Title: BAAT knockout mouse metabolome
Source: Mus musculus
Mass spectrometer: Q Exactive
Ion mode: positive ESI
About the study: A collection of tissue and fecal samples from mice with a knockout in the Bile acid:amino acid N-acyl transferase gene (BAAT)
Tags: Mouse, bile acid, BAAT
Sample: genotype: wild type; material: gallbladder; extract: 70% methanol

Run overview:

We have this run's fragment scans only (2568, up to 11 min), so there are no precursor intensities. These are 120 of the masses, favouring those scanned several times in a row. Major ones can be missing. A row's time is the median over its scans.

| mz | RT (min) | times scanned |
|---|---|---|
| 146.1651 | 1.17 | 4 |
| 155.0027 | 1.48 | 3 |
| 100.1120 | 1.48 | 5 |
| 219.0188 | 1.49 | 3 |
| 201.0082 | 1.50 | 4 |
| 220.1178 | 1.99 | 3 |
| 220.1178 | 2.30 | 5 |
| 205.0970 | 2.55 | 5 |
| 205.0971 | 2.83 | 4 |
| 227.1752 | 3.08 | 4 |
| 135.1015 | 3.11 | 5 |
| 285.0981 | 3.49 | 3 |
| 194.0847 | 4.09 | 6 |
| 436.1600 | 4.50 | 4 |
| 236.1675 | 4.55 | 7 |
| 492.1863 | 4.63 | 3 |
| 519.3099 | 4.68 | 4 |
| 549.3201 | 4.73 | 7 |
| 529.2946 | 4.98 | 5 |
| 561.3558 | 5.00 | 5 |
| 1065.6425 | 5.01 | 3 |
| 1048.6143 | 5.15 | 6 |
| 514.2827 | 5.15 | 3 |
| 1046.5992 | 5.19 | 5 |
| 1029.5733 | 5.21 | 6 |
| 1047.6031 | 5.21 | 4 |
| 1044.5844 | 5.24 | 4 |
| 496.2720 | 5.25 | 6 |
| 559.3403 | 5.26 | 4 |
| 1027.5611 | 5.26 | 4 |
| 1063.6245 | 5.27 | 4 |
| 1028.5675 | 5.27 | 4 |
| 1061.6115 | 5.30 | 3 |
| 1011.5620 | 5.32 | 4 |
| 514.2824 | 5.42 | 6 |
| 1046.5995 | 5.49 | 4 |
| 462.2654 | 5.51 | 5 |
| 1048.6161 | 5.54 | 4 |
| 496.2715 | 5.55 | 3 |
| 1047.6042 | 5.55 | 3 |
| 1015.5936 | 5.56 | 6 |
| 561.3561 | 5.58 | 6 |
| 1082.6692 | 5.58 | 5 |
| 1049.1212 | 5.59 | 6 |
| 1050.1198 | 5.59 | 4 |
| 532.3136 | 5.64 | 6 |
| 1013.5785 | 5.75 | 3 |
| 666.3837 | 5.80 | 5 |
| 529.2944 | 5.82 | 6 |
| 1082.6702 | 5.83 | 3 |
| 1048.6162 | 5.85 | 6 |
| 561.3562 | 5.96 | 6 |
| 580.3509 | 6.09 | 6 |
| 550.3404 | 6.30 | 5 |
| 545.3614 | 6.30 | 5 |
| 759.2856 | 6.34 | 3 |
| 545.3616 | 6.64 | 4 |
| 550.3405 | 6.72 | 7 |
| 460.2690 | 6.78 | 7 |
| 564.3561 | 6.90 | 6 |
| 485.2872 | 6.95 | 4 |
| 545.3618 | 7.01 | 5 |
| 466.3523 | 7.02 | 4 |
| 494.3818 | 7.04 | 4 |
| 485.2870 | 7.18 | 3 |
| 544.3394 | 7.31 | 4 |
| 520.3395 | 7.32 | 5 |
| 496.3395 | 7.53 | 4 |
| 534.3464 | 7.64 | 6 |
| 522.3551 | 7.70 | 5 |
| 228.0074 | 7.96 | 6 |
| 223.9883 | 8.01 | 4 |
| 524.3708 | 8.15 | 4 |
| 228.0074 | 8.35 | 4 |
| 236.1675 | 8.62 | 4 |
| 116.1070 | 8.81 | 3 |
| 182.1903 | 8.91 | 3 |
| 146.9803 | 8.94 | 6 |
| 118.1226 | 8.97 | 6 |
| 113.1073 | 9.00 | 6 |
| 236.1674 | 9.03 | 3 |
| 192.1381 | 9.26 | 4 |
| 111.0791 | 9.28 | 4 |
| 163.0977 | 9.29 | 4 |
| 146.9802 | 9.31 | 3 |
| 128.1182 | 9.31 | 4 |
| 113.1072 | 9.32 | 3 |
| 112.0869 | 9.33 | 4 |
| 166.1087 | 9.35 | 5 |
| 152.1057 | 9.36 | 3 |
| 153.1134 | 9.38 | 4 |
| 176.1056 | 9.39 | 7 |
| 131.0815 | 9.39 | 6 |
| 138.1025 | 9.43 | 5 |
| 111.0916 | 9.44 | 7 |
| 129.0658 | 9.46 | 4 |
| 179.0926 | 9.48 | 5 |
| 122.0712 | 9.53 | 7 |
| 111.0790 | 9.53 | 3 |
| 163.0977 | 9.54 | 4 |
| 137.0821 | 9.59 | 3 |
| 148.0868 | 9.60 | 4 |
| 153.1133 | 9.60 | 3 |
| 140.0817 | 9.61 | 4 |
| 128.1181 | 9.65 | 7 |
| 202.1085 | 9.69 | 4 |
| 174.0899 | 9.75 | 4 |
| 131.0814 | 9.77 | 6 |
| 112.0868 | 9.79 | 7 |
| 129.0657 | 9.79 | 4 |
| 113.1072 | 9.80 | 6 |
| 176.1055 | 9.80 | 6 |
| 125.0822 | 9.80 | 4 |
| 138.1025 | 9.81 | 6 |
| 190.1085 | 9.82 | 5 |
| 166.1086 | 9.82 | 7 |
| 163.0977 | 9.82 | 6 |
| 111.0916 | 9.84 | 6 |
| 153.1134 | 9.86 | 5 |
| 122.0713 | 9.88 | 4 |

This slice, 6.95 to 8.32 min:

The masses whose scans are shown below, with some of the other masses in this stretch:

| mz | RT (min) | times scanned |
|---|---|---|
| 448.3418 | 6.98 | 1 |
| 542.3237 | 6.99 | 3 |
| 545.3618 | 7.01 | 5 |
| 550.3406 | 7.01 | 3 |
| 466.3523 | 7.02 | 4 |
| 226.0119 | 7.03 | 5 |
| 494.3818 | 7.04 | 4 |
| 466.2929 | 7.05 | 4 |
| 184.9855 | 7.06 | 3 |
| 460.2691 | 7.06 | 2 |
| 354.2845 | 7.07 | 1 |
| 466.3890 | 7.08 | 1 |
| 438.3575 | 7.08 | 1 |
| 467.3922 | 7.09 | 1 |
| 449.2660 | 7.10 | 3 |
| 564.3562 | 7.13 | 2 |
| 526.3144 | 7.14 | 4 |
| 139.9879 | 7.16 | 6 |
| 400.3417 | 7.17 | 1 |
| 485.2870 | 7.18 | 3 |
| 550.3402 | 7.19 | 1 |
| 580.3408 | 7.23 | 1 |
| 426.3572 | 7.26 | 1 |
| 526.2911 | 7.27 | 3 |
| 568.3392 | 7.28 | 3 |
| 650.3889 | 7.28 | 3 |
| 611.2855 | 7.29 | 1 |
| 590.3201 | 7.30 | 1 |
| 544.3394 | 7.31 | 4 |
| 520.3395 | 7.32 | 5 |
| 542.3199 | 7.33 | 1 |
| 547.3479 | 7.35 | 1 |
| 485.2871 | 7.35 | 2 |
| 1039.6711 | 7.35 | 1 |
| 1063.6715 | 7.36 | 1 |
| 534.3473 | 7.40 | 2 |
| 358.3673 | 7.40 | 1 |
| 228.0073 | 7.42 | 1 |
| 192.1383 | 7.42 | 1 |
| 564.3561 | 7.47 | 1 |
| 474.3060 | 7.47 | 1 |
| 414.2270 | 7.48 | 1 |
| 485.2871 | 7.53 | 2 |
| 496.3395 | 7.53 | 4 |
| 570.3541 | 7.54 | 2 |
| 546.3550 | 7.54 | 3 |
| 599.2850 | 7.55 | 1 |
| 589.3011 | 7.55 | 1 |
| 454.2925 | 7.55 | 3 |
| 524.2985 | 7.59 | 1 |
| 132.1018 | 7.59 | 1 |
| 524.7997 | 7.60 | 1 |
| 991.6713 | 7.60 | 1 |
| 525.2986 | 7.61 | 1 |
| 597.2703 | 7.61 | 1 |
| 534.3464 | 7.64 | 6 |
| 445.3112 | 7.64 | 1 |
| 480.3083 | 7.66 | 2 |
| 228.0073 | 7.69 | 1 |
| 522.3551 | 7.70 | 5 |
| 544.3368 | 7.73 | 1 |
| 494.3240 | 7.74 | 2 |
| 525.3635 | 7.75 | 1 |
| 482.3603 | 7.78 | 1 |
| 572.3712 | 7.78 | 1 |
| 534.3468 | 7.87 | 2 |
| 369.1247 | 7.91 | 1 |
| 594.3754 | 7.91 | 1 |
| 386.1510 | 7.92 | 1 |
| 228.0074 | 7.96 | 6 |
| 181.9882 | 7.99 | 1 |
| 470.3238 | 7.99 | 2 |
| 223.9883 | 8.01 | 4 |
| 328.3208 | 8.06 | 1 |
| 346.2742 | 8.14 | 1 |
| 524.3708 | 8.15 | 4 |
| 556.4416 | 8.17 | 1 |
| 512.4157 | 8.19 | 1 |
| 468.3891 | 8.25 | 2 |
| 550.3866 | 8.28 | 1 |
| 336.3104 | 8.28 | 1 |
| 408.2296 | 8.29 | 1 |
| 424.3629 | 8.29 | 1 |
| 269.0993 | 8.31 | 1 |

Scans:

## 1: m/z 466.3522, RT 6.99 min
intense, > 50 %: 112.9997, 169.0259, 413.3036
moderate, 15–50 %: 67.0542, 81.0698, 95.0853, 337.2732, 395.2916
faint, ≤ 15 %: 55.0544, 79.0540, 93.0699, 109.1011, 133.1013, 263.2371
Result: Best ion formula, uncertain: C27H48NO5+. Estimated probability 0.69.
Fragment ions:
- 55.0544: C4H7+
- 67.0542: C5H7+
- 79.0540: C6H7+
- 81.0698: C6H9+
- 93.0699: C7H9+
- 95.0853: C7H11+
- 109.1011: C8H13+
- 133.1013: C10H13+
- 263.2371: C18H31O+
- 337.2732: C21H37O3+
- 413.3036: C27H41O3+ (2 H2O + NH3 lost)

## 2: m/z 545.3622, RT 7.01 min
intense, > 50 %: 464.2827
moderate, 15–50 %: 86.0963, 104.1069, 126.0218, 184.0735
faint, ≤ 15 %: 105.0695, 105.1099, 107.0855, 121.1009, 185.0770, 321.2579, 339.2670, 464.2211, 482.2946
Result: Best ion formula, uncertain: C28H53N2O6S+. A better scan would help confirm this. Estimated probability 0.74.
Ranked candidates for C28H49NO6S [M+NH4]+:
- CC(CCCCC(=O)NCCS(=O)(=O)O)C1CCC2C3C(O)CC4CC(O)CCC4(C)C3CCC12C 0.11
- Tauro-Obeticholic acid, CCC1C(O)C2C3CCC(C(C)CCC(=O)NCCS(=O)(=O)O)C3(C)CCC2C2(C)CCC(O)CC12 0.11
- CCOC1CCC2(C)C(C1)CC(O)C1C2CCC2(C)C(C(C)CCC(=O)NCCS(=O)(=O)O)CCC12 0.04
- COC1CCC2(C)C(C1)CC(OC)C1C2CCC2(C)C(C(C)CCC(=O)NCCS(=O)(=O)O)CCC12 0.03
- CCOS(=O)(=O)CCNC(=O)CCC(C)C1CCC2C3C(O)CC4CC(O)CCC4(C)C3CCC12C 0.03
- other 0.68
Fragment ions:
- 86.0963: C5H12N+
- 104.1069: C5H14NO+
- 105.0695: C8H9+
- 107.0855: C8H11+
- 121.1009: C9H13+
- 126.0218: C2H8NO3S+
- 464.2827: C26H42NO4S+
- 482.2946: C26H44NO5S+

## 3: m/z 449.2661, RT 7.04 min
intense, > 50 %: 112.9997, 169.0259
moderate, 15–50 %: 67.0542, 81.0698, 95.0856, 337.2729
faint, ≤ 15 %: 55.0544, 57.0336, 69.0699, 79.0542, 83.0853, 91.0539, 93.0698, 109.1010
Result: [M+H]+ of C22H41O7P; a weak lead is CCCCCC=CCC=CCCCCCCCC(=O)OCC(O)COP(=O)(O)OC or something close to it. Estimated probability 0.53.
Fragment ions:
- 55.0544: C4H7+
- 57.0336: C3H5O+
- 67.0542: C5H7+
- 69.0699: C5H9+
- 79.0542: C6H7+
- 81.0698: C6H9+
- 83.0853: C6H11+
- 91.0539: C7H7+
- 93.0698: C7H9+
- 95.0856: C7H11+
- 109.1010: C8H13+
- 112.9997: CH6O4P+
- 169.0259: C4H10O5P+
- 337.2729: C21H37O3+

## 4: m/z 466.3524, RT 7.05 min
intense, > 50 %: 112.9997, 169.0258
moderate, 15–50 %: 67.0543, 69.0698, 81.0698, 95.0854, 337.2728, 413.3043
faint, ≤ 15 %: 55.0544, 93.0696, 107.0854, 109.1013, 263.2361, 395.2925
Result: Best ion formula, uncertain: C27H48NO5+. Estimated probability 0.69.
Fragment ions:
- 55.0544: C4H7+
- 67.0543: C5H7+
- 69.0698: C5H9+
- 81.0698: C6H9+
- 93.0696: C7H9+
- 95.0854: C7H11+
- 107.0854: C8H11+
- 109.1013: C8H13+
- 263.2361: C18H31O+
- 337.2728: C21H37O3+
- 413.3043: C27H41O3+ (2 H2O + NH3 lost)

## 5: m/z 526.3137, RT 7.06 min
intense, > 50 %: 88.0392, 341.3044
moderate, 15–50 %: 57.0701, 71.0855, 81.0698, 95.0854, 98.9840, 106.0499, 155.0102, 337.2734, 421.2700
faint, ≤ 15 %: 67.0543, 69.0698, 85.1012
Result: A weak lead: LPS 18:0, C24H48NO9P, [M+H]+. Estimated probability 0.70.
Fragment ions:
- 57.0701: C4H9+
- 67.0543: C5H7+
- 69.0698: C5H9+
- 71.0855: C5H11+
- 81.0698: C6H9+
- 85.1012: C6H13+
- 88.0392: C3H6NO2+
- 95.0854: C7H11+
- 98.9840: H4O4P+
- 106.0499: C3H8NO3+
- 155.0102: C3H8O5P+
- 337.2734: C21H37O3+
- 341.3044: C21H41O3+
- 421.2700: C21H42O6P+

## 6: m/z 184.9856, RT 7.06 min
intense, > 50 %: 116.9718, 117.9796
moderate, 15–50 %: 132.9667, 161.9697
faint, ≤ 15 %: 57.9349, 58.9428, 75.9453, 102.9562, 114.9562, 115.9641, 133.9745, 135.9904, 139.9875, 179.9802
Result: Likely inorganic or metal-containing ion. Estimated probability 0.80.

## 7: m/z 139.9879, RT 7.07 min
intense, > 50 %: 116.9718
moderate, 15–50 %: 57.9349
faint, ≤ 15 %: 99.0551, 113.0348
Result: Likely inorganic or metal-containing ion. Estimated probability 0.80.

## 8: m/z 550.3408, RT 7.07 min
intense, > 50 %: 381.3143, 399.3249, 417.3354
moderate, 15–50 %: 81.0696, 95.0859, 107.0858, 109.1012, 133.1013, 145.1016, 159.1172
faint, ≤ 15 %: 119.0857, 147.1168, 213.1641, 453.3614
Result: Composition C27H52NO8S+; not identified further.

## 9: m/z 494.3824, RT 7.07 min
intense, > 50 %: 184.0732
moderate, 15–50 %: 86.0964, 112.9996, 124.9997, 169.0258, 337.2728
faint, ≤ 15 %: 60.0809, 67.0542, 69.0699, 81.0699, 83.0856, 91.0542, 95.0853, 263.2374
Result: Small ions: 95.0853 C7H11+, 91.0542 C7H7+, 86.0964 C5H12N+, 83.0856 C6H11+, 81.0699 C6H9+, 69.0699 C5H9+, 67.0542 C5H7+, 60.0809 C3H10N+. Formula: undetermined. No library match.

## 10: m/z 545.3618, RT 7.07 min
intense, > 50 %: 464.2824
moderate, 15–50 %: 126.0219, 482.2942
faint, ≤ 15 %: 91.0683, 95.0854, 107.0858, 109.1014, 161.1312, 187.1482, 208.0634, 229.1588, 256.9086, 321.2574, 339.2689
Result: C28H53N2O6S+; most likely C28H49NO6S as [M+NH4]+. No structure assigned. Estimated probability 0.89.
Ranked candidates for C28H49NO6S [M+NH4]+:
- CCOC1CCC2(C)C(C1)CC(O)C1C2CCC2(C)C(C(C)CCC(=O)NCCS(=O)(=O)O)CCC12 0.07
- CCOC1CC2CC(O)CCC2(C)C2CCC3(C)C(C(C)CCC(=O)NCCS(=O)(=O)O)CCC3C12 0.06
- CCOS(=O)(=O)CCNC(=O)CCC(C)C1CCC2C3C(O)CC4CC(O)CCC4(C)C3CCC12C 0.05
- COC1CCC2(C)C(C1)CC(OC)C1C2CCC2(C)C(C(C)CCC(=O)NCCS(=O)(=O)O)CCC12 0.03
- other 0.79
Fragment ions:
- 95.0854: C7H11+
- 107.0858: C8H11+
- 109.1014: C8H13+
- 126.0219: C2H8NO3S+
- 187.1482: C14H19+
- 208.0634: C7H14NO4S+
- 229.1588: C16H21O+
- 321.2574: C16H37N2O2S+
- 464.2824: C26H42NO4S+
- 482.2942: C26H44NO5S+

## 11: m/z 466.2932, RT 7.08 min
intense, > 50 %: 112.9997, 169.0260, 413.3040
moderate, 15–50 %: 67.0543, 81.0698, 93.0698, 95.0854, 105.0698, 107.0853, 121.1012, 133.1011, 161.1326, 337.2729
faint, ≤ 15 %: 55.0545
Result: Best ion formula, uncertain: C22H45NO7P+. Estimated probability 0.68.
Fragment ions:
- 55.0545: C4H7+
- 67.0543: C5H7+
- 81.0698: C6H9+
- 93.0698: C7H9+
- 95.0854: C7H11+
- 105.0698: C8H9+
- 107.0853: C8H11+
- 112.9997: CH6O4P+
- 121.1012: C9H13+
- 133.1011: C10H13+
- 161.1326: C12H17+
- 169.0260: C4H10O5P+
- 337.2729: C21H37O3+

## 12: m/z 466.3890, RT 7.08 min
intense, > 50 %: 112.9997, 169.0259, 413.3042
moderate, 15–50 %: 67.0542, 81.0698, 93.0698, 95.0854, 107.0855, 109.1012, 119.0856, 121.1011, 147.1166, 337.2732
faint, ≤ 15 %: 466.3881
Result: C28H52NO4+; most likely C28H48O4 as [M+NH4]+. No structure assigned. Estimated probability 0.75. Class: Steroids and steroid derivatives. A better scan would help confirm this.
Fragment ions:
- 67.0542: C5H7+
- 81.0698: C6H9+
- 93.0698: C7H9+
- 95.0854: C7H11+
- 107.0855: C8H11+
- 109.1012: C8H13+
- 119.0856: C9H11+
- 121.1011: C9H13+
- 147.1166: C11H15+
- 337.2732: C21H37O3+
- 466.3881: precursor

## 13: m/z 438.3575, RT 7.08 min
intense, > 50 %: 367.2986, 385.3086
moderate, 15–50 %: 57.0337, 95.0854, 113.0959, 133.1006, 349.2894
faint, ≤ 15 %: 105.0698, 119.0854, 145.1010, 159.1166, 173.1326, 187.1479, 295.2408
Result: [M+NH4]+ of C26H44O4; a weak lead is CCC(=O)CCC(C)C1CCC2C3C(O)CC4CC(O)CCC4(C)C3CC(O)C12C or something close to it. Estimated probability 0.51.
Ranked candidates for C26H44O4 [M+NH4]+:
- CCC(=O)CCC(C)C1CCC2C3C(O)CC4CC(O)CCC4(C)C3CC(O)C12C 0.40
- CC(C=O)CC(C)C1CCC2C3C(O)C(C)C4CC(O)CCC4(C)C3CC(O)C12C 0.07
- CC(=O)CCC(C)C1CCC2C3C(O)CC4(C)CC(O)CCC4(C)C3CC(O)C12C 0.04
- CCC(=O)CCC(C)C1CCC2C3CC(O)C4CC(O)CCC4(C)C3CC(O)C12C 0.04
- other 0.45
Fragment ions:
- 57.0337: C3H5O+
- 95.0854: C7H11+
- 105.0698: C8H9+
- 113.0959: C7H13O+
- 119.0854: C9H11+
- 133.1006: C10H13+
- 145.1010: C11H13+
- 159.1166: C12H15+
- 173.1326: C13H17+
- 187.1479: C14H19+
- 349.2894: C26H37+
- 367.2986: C26H39O+
- 385.3086: C26H41O2+ (2 H2O + NH3 lost)

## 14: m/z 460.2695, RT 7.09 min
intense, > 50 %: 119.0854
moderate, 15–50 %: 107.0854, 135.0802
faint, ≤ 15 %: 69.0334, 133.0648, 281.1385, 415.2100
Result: C26H38NO6+; most likely C26H34O6 as [M+NH4]+. No structure assigned. A better scan would help confirm this. Estimated probability 0.76.
Fragment ions:
- 69.0334: C4H5O+
- 107.0854: C8H11+
- 119.0854: C9H11+
- 133.0648: C9H9O+
- 135.0802: C9H11O+
- 281.1385: C15H21O5+
- 415.2100: C24H31O6+ (C2H7N lost)

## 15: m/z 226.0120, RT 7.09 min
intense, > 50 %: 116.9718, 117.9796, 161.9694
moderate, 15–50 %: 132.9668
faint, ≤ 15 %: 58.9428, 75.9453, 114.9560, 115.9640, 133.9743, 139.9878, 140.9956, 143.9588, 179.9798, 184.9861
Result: Likely inorganic or metal-containing ion. Estimated probability 0.80.

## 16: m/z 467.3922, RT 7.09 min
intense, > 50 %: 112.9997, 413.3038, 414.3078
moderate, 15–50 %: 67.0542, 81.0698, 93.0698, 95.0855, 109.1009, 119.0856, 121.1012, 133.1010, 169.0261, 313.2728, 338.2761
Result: Best ion formula, uncertain: C28H52NO4+. What was isolated is the M+1 isotope of that ion. Estimated probability 0.71.

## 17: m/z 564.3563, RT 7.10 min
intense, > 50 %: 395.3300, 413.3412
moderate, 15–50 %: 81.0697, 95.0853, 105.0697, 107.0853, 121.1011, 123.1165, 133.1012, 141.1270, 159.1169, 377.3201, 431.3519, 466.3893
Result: Composition C28H54NO8S+; not identified further. Estimated probability 0.98.
Fragment ions:
- 81.0697: C6H9+
- 95.0853: C7H11+
- 105.0697: C8H9+
- 107.0853: C8H11+
- 121.1011: C9H13+
- 123.1165: C9H15+
- 133.1012: C10H13+
- 141.1270: C9H17O+
- 159.1169: C12H15+
- 466.3893: C28H52NO4+ (H2O4S lost)

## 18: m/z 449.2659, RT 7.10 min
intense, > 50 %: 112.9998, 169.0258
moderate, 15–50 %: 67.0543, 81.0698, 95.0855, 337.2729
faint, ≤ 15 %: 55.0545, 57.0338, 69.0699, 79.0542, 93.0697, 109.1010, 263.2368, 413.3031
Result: [M+H]+ of C22H41O7P; a weak lead is CCCCCC=CCC=CCCCCCCCC(=O)OCC(O)COP(=O)(O)OC or something close to it. Estimated probability 0.52.
Fragment ions:
- 55.0545: C4H7+
- 57.0338: C3H5O+
- 67.0543: C5H7+
- 69.0699: C5H9+
- 79.0542: C6H7+
- 81.0698: C6H9+
- 93.0697: C7H9+
- 95.0855: C7H11+
- 109.1010: C8H13+
- 112.9998: CH6O4P+
- 169.0258: C4H10O5P+
- 263.2368: C18H31O+
- 337.2729: C21H37O3+

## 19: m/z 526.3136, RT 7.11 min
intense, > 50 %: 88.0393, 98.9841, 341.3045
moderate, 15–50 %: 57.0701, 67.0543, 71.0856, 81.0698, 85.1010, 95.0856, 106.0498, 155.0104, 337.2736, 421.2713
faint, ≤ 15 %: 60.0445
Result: A weak lead: LPS 18:0, C24H48NO9P, [M+H]+. Estimated probability 0.69.
Fragment ions:
- 57.0701: C4H9+
- 60.0445: C2H6NO+
- 67.0543: C5H7+
- 71.0856: C5H11+
- 81.0698: C6H9+
- 85.1010: C6H13+
- 88.0393: C3H6NO2+
- 95.0856: C7H11+
- 98.9841: H4O4P+
- 106.0498: C3H8NO3+
- 155.0104: C3H8O5P+
- 337.2736: C21H37O3+
- 341.3045: C21H41O3+
- 421.2713: C21H42O6P+

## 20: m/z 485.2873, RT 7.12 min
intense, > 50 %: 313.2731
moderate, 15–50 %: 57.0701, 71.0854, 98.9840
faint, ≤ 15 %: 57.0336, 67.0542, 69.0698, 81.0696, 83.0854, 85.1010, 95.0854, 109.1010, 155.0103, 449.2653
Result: A weak lead: LPG 16:0, C22H45O9P, [M+H]+. Estimated probability 0.67.
Fragment ions:
- 57.0336: C3H5O+
- 57.0701: C4H9+
- 67.0542: C5H7+
- 71.0854: C5H11+
- 81.0696: C6H9+
- 83.0854: C6H11+
- 85.1010: C6H13+
- 95.0854: C7H11+
- 98.9840: H4O4P+
- 109.1010: C8H13+
- 155.0103: C3H8O5P+
- 313.2731: C19H37O3+
- 449.2653: C22H42O7P+ (2 H2O lost)

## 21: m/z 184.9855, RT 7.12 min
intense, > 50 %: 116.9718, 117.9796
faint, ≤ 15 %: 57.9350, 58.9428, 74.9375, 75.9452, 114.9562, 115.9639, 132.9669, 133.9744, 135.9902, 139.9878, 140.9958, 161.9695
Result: Likely inorganic or metal-containing ion. Estimated probability 0.80.

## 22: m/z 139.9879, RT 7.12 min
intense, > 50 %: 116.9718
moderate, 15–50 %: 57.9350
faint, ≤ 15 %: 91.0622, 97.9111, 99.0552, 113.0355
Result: Likely inorganic or metal-containing ion. A better scan would help confirm this. Estimated probability 0.78.

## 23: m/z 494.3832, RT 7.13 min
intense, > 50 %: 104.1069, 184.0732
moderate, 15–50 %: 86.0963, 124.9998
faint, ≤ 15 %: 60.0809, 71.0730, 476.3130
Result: Small ions: 104.1069 C5H14NO+, 86.0963 C5H12N+, 60.0809 C3H10N+. Possible markers: 104.1069 (choline). Formula: undetermined. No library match.

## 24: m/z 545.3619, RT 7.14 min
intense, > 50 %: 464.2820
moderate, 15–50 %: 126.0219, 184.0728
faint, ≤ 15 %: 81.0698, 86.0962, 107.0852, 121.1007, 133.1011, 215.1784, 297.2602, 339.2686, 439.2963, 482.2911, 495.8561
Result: C28H53N2O6S+; most likely C28H49NO6S as [M+NH4]+. No structure assigned. Estimated probability 0.72. Class: Steroids and steroid derivatives.
Ranked candidates for C28H49NO6S [M+NH4]+:
- CCOC1CCC2(C)C(C1)CC(O)C1C2CCC2(C)C(C(C)CCC(=O)NCCS(=O)(=O)O)CCC12 0.21
- CCOC1CC2CC(O)CCC2(C)C2CCC3(C)C(C(C)CCC(=O)NCCS(=O)(=O)O)CCC3C12 0.09
- COC1CCC2(C)C(C1)CC(OC)C1C2CCC2(C)C(C(C)CCC(=O)NCCS(=O)(=O)O)CCC12 0.04
- CC(CCCCC(=O)NCCS(=O)(=O)O)C1CCC2C3C(O)CC4CC(O)CCC4(C)C3CCC12C 0.03
- other 0.63
Fragment ions:
- 81.0698: C6H9+
- 86.0962: C5H12N+
- 107.0852: C8H11+
- 121.1007: C9H13+
- 126.0219: C2H8NO3S+
- 133.1011: C10H13+
- 215.1784: C16H23+
- 297.2602: C19H37S+
- 464.2820: C26H42NO4S+

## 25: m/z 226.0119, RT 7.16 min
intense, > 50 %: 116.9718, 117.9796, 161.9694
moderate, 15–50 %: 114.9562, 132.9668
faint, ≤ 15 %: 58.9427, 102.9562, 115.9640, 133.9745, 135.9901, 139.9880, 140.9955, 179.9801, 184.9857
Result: Likely inorganic or metal-containing ion. Estimated probability 0.80.

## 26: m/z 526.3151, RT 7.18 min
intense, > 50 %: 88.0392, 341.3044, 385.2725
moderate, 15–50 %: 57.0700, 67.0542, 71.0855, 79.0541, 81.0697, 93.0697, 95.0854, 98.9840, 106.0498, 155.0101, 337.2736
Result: A weak lead: LPS 18:0, C24H48NO9P, [M+H]+. Estimated probability 0.65.
Fragment ions:
- 57.0700: C4H9+
- 67.0542: C5H7+
- 71.0855: C5H11+
- 79.0541: C6H7+
- 81.0697: C6H9+
- 88.0392: C3H6NO2+
- 93.0697: C7H9+
- 95.0854: C7H11+
- 98.9840: H4O4P+
- 106.0498: C3H8NO3+
- 155.0101: C3H8O5P+
- 337.2736: C21H37O3+
- 341.3044: C21H41O3+

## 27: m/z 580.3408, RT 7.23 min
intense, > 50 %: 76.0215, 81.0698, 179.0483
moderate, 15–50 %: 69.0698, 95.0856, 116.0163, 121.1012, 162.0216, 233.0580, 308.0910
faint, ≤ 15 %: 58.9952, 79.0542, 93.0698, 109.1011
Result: C30H50N3O6S+; most likely C30H49N3O6S as [M+H]+. No structure assigned. Estimated probability 0.88.
Ranked candidates for C30H49N3O6S [M+H]+:
- CC(C)=CCCC(C)=CCCC(C)=CCCC(C)=CCSCC(NC(=O)CCC(N)C(=O)O)C(=O)NCC(=O)O 0.47
- CC(C)=CCCC(C)=CCCC(C)=CCCC(C)=CCNC(CCC(=O)NC(CS)C(=O)NCC(=O)O)C(=O)O 0.14
- other 0.39
Fragment ions:
- 58.9952: C2H3S+
- 69.0698: C5H9+
- 76.0215: C2H6NS+
- 79.0542: C6H7+
- 81.0698: C6H9+
- 93.0698: C7H9+
- 95.0856: C7H11+
- 109.1011: C8H13+
- 116.0163: C4H6NOS+
- 121.1012: C9H13+
- 162.0216: C5H8NO3S+

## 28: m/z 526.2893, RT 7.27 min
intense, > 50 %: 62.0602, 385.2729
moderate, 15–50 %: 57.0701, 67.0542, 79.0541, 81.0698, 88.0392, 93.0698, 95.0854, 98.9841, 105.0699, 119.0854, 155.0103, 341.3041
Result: Small ions: 119.0854 C9H11+, 105.0699 C8H9+, 95.0854 C7H11+, 93.0698 C7H9+, 88.0392 C3H6NO2+, 81.0698 C6H9+, 79.0541 C6H7+, 67.0542 C5H7+, 62.0602 C2H8NO+, 57.0701 C4H9+. Ranked ion formulas (unconfirmed): C25H46NNaO7P+ 0.10. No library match.

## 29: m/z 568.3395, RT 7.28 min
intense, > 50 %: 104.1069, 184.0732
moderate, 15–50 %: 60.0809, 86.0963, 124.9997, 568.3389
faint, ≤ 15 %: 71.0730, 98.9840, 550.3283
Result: [M+H]+ of LPC 22:6, C30H50NO7P (rule-based lipid annotation).
Fragment ions:
- 60.0809: C3H10N+
- 86.0963: C5H12N+
- 104.1069: C5H14NO+
- 124.9997: C2H6O4P+
- 184.0732: C5H15NO4P+
- 550.3283: C30H49NO6P+ (H2O lost)
- 568.3389: precursor

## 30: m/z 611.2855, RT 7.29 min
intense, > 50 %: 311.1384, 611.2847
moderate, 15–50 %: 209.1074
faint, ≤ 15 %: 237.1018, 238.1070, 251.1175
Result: Composition C35H39N4O6+; not identified further. Estimated probability 0.91.
Fragment ions:
- 209.1074: C14H13N2+
- 237.1018: C15H13N2O+
- 238.1070: C12H16NO4+
- 251.1175: C16H15N2O+
- 311.1384: C18H19N2O3+
- 611.2847: precursor

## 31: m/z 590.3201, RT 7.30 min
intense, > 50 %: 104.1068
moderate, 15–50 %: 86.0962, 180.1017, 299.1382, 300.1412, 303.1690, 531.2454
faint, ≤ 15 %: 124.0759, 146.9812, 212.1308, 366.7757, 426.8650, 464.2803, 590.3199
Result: Elutes with scan 29, and together they fit one molecule, C30H50NO7P, as [M+H]+ there and [M+Na]+ here. Likely the lipid LPC 22:6 (C30H50NO7P, [M+Na]+). This ion alone may not settle the call. Estimated probability 0.71.
Fragment ions:
- 86.0962: C5H12N+
- 104.1068: C5H14NO+
- 124.0759: C7H10NO+
- 146.9812: C2H5NaO4P+
- 180.1017: C10H14NO2+
- 299.1382: C13H25NaO4P+
- 303.1690: C13H29NaO4P+
- 464.2803: C29H38NO4+
- 590.3199: precursor

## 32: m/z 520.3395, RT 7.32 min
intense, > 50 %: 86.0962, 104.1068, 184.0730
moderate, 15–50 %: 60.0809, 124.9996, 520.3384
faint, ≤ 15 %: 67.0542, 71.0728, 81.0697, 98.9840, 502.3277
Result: lysophosphatidylcholine; LPC 18:2; C26H50NO7P; [M+H]+.
Fragment ions:
- 60.0809: C3H10N+
- 86.0962: C5H12N+
- 104.1068: C5H14NO+
- 124.9996: C2H6O4P+
- 184.0730: C5H15NO4P+
- 502.3277: C26H49NO6P+ (H2O lost)
- 520.3384: precursor

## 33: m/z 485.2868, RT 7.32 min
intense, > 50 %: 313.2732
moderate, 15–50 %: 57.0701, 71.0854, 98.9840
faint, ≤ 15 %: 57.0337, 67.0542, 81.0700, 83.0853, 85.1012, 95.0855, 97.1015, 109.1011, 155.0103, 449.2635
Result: A weak lead: LPG 16:0, C22H45O9P, [M+H]+. Estimated probability 0.67.
Fragment ions:
- 57.0337: C3H5O+
- 57.0701: C4H9+
- 67.0542: C5H7+
- 71.0854: C5H11+
- 81.0700: C6H9+
- 83.0853: C6H11+
- 85.1012: C6H13+
- 95.0855: C7H11+
- 97.1015: C7H13+
- 98.9840: H4O4P+
- 109.1011: C8H13+
- 155.0103: C3H8O5P+
- 313.2732: C19H37O3+

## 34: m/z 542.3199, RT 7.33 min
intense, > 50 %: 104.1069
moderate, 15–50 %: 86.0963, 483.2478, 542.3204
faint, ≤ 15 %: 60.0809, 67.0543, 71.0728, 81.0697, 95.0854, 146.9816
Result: Elutes with scan 32, and the two masses fit one molecule, C26H50NO7P, as [M+H]+ there and [M+Na]+ here. That would make the ion C26H50NNaO7P+.
Fragment ions:
- 67.0543: C5H7+
- 81.0697: C6H9+
- 86.0963: C5H12N+
- 104.1069: C5H14NO+
- 146.9816: C2H5NaO4P+
- 483.2478: C23H41NaO7P+ (C3H9N lost)
- 542.3204: precursor

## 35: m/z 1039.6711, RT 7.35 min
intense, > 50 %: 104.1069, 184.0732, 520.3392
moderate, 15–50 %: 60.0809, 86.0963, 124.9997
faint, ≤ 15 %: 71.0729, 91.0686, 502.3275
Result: Comes out with scan 32, and together they fit one molecule, C26H50NO7P, as [M+H]+ there and [2M+H]+ here. So this ion is probably C52H101N2O14P2+.
Fragment ions:
- 60.0809: C3H10N+
- 86.0963: C5H12N+
- 104.1069: C5H14NO+
- 124.9997: C2H6O4P+
- 184.0732: C5H15NO4P+
- 502.3275: C26H49NO6P+

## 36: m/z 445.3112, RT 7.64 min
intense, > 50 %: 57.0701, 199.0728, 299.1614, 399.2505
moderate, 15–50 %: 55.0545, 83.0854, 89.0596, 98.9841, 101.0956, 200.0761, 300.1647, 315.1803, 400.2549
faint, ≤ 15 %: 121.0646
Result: Best ion formula, uncertain: C20H47NO7P+. What was isolated is the M+1 isotope of that ion. Estimated probability 0.59.

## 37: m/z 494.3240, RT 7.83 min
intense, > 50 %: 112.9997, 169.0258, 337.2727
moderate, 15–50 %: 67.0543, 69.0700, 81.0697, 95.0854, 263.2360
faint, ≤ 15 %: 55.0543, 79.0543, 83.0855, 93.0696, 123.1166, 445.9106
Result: C24H49NO7P+; most likely C24H45O7P as [M+NH4]+. No structure assigned. Estimated probability 0.76. Class: Glycerophospholipids.
Fragment ions:
- 55.0543: C4H7+
- 67.0543: C5H7+
- 69.0700: C5H9+
- 79.0543: C6H7+
- 81.0697: C6H9+
- 83.0855: C6H11+
- 93.0696: C7H9+
- 95.0854: C7H11+
- 112.9997: CH6O4P+
- 123.1166: C9H15+
- 169.0258: C4H10O5P+
- 263.2360: C18H31O+
- 337.2727: C21H37O3+

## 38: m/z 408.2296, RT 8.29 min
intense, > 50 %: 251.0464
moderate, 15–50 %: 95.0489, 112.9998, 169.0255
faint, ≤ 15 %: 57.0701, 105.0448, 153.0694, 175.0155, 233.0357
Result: Tentative: Isodecyl diphenyl phosphate (C22H31O4P, [M+NH4]+), CC(C)CCCCCCCOP(=O)(Oc1ccccc1)Oc1ccccc1, or a close isomer.
Fragment ions:
- 95.0489: C6H7O+
- 153.0694: C12H9+
- 175.0155: C6H8O4P+
- 251.0464: C12H12O4P+

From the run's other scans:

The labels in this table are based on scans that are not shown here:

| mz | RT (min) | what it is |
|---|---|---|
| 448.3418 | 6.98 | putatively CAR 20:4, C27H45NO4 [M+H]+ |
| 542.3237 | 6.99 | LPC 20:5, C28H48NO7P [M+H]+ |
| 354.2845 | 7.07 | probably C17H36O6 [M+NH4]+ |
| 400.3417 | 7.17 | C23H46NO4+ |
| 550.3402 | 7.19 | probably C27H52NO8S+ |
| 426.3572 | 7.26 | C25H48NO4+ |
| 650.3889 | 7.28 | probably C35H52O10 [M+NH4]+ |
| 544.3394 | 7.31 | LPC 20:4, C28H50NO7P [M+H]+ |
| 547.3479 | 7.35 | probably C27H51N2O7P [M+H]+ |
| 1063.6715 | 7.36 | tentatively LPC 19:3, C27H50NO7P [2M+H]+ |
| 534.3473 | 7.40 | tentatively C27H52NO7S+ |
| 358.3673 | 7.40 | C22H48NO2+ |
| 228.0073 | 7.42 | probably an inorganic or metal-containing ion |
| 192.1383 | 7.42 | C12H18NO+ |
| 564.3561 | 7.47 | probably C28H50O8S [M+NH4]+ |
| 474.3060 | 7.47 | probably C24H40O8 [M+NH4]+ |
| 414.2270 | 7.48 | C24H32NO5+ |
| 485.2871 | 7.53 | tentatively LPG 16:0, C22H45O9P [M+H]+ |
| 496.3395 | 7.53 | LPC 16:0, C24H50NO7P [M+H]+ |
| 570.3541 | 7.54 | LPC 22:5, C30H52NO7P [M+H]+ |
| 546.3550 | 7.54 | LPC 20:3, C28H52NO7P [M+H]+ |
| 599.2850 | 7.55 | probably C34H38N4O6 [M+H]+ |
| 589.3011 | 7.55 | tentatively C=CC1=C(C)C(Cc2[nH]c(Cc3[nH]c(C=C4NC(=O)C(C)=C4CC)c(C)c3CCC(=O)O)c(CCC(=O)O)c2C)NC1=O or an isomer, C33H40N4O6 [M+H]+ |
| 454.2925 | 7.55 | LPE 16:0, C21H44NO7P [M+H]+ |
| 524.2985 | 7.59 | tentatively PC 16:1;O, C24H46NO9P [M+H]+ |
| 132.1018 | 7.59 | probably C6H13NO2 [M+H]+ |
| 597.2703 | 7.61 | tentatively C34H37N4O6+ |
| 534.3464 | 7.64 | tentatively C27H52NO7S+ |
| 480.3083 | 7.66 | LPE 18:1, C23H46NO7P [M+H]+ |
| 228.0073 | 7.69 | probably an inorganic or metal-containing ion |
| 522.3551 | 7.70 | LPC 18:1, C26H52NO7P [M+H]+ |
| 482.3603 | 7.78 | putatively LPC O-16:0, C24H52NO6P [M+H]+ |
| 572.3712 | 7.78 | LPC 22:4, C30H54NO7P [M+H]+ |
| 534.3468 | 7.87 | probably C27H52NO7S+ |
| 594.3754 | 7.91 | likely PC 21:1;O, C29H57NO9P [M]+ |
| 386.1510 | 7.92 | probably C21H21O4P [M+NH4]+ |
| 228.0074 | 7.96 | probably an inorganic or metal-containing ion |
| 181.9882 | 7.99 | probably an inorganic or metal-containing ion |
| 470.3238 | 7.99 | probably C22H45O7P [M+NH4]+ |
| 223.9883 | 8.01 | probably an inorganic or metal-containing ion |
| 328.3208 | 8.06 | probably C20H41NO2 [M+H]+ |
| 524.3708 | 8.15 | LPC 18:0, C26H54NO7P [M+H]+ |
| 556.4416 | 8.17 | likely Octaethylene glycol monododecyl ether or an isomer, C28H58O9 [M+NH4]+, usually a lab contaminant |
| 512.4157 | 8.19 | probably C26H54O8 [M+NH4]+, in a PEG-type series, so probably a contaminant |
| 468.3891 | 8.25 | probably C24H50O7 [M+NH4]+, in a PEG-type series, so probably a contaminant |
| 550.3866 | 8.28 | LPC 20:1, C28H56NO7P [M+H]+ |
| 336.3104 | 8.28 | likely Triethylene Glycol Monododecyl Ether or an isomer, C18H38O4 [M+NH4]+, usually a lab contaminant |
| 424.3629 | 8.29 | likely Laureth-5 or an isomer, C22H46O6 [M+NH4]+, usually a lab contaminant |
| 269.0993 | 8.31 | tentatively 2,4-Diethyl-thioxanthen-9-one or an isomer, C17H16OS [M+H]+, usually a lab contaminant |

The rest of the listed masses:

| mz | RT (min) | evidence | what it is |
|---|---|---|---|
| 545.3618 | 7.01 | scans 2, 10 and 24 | probably C28H49NO6S [M+NH4]+ |
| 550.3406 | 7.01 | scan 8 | probably C27H52NO8S+ |
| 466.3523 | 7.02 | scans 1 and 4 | tentatively C27H48NO5+ |
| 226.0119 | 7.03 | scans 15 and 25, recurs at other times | probably an inorganic or metal-containing ion (perhaps background, or a peak's tail) |
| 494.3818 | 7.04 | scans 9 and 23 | not assigned |
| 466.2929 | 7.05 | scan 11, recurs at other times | tentatively C22H45NO7P+ (perhaps background, or a peak's tail) |
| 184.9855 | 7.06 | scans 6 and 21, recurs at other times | probably an inorganic or metal-containing ion (perhaps background, or a peak's tail) |
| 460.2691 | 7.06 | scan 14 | probably C26H34O6 [M+NH4]+ |
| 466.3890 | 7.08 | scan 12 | probably C28H48O4 [M+NH4]+ |
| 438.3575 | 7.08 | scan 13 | tentatively CCC(=O)CCC(C)C1CCC2C3C(O)CC4CC(O)CCC4(C)C3CC(O)C12C or an isomer, C26H44O4 [M+NH4]+ |
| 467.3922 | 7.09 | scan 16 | perhaps an isotope peak of C28H52NO4+ |
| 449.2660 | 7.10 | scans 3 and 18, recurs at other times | tentatively CCCCCC=CCC=CCCCCCCCC(=O)OCC(O)COP(=O)(O)OC or an isomer, C22H41O7P [M+H]+ (perhaps background, or a peak's tail) |
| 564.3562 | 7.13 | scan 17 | C28H54NO8S+ |
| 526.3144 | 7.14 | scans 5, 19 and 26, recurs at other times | tentatively LPS 18:0, C24H48NO9P [M+H]+ (perhaps background, or a peak's tail) |
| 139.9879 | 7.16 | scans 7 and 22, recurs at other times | probably an inorganic or metal-containing ion (perhaps background, or a peak's tail) |
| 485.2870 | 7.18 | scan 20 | tentatively LPG 16:0, C22H45O9P [M+H]+ |
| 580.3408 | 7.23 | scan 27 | probably C30H49N3O6S [M+H]+ |
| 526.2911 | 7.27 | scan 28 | not assigned |
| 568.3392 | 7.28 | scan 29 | LPC 22:6, C30H50NO7P [M+H]+ |
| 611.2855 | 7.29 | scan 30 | C35H39N4O6+ |
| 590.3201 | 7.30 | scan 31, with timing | probably [M+Na]+ of the molecule that gives 568.3392 (LPC 22:6) |
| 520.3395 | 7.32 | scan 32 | LPC 18:2, C26H50NO7P [M+H]+ |
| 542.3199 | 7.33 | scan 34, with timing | probably [M+Na]+ of the molecule that gives 520.3395 (LPC 18:2) |
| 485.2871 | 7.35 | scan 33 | tentatively LPG 16:0, C22H45O9P [M+H]+ |
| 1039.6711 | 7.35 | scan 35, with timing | probably [2M+H]+ of the molecule that gives 520.3395 (LPC 18:2) |
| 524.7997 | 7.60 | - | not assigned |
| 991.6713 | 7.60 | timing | probably [2M+H]+ of the molecule that gives 496.3395 (LPC 16:0) |
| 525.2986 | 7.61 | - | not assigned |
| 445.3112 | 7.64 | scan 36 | perhaps an isotope peak of C20H47NO7P+ |
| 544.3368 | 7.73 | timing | probably [M+Na]+ of the molecule that gives 522.3551 (LPC 18:1) |
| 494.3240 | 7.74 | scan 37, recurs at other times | probably C24H45O7P [M+NH4]+ (perhaps background, or a peak's tail) |
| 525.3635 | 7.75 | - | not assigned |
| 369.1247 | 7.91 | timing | probably [M+H]+ of the molecule that gives 386.1510 (C21H21O4P) |
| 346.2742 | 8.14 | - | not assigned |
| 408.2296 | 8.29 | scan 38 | tentatively Isodecyl diphenyl phosphate or an isomer, C22H31O4P [M+NH4]+, usually a lab contaminant |

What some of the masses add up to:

- At 7.28 min, 2 masses probably come from one molecule, LPC 22:6 (C30H50NO7P): 568.3392 [M+H]+ and 590.3201 [M+Na]+.
- At 7.32 min, 3 masses probably come from one molecule, LPC 18:2 (C26H50NO7P): 520.3395 [M+H]+, 542.3199 [M+Na]+ and 1039.6711 [2M+H]+.
- At 7.53 min, 2 masses probably come from one molecule, LPC 16:0 (C24H50NO7P): 496.3395 [M+H]+ and 991.6713 [2M+H]+.
- At 7.70 min, 2 masses probably come from one molecule, LPC 18:1 (C26H52NO7P): 522.3551 [M+H]+ and 544.3368 [M+Na]+.
- At 7.92 min, 2 masses probably come from one molecule, C21H21O4P: 386.1510 [M+NH4]+ and 369.1247 [M+H]+.